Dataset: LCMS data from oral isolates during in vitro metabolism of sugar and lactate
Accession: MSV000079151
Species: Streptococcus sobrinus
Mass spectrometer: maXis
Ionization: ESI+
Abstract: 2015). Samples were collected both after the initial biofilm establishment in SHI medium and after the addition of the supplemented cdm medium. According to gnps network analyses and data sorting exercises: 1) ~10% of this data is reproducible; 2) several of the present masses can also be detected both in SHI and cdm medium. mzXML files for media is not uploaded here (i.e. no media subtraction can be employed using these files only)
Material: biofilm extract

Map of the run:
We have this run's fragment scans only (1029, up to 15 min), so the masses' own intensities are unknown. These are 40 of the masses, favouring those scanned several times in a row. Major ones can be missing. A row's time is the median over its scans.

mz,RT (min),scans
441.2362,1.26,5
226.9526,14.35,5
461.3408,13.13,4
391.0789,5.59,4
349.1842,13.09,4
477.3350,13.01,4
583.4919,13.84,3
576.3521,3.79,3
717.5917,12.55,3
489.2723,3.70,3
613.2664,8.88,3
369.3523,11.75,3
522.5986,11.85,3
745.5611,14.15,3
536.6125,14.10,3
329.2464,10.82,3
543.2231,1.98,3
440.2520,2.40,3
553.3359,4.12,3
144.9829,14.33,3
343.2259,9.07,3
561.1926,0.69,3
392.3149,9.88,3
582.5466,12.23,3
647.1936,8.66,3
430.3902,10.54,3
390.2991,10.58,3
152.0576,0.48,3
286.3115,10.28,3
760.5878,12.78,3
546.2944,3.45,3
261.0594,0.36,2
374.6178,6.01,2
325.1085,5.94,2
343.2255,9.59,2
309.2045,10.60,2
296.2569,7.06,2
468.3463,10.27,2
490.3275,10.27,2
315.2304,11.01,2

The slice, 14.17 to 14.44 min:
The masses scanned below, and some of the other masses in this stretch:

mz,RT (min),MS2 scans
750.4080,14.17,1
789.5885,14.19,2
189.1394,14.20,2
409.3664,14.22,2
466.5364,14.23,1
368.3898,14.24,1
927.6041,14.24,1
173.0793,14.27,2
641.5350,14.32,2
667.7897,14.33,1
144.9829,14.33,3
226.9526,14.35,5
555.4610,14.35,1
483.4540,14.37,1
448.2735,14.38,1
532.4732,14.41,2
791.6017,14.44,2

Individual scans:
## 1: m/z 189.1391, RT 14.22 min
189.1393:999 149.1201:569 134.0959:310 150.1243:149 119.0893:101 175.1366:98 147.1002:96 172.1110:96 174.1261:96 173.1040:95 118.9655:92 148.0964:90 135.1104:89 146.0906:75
Composition C12H17N2+; not identified further. This scan alone may not settle the call.

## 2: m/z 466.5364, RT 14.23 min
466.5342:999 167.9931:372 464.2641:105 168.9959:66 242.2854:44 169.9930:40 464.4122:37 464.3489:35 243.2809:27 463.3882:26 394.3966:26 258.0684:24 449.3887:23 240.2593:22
Tentative composition C32H68N+. This scan alone may not settle the call.

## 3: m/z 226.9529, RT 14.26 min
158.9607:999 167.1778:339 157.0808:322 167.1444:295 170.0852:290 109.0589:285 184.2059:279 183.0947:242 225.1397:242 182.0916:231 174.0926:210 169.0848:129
Unassigned.

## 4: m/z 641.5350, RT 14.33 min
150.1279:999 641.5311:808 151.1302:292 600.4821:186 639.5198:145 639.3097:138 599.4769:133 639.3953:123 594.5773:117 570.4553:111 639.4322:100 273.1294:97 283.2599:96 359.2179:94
Small ions: 150.1279 C10H16N+.

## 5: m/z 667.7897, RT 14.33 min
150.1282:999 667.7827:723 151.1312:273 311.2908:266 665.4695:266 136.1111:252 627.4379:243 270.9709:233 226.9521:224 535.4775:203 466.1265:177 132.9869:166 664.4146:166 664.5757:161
Small ions: 150.1282 C10H16N+.

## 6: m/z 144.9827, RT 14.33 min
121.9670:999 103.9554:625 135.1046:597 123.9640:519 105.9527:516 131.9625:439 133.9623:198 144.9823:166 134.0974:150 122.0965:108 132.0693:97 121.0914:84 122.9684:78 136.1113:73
Reads as inorganic or metal-containing ion.

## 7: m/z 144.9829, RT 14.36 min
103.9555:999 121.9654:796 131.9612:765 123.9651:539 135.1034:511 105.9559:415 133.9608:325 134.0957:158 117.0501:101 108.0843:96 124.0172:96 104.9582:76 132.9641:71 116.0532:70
Reads as inorganic or metal-containing ion.

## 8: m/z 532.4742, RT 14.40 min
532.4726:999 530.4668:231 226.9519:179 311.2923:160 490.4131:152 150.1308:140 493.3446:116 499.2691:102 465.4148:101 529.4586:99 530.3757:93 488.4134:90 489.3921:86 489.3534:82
Tentative composition C32H63NNaO3+. Another ion of the same compound would help confirm this.

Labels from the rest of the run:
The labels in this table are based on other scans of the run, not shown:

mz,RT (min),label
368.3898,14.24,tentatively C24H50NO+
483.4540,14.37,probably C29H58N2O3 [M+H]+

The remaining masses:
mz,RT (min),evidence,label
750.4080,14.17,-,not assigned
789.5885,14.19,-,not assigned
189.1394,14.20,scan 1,probably C12H17N2+
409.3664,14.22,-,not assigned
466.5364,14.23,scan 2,tentatively C32H68N+
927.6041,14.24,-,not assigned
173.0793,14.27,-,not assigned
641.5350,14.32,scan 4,not assigned
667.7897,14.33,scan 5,not assigned
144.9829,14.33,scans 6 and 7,probably an inorganic or metal-containing ion
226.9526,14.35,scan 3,not assigned
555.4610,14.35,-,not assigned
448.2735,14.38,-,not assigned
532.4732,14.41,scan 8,tentatively C32H63NNaO3+
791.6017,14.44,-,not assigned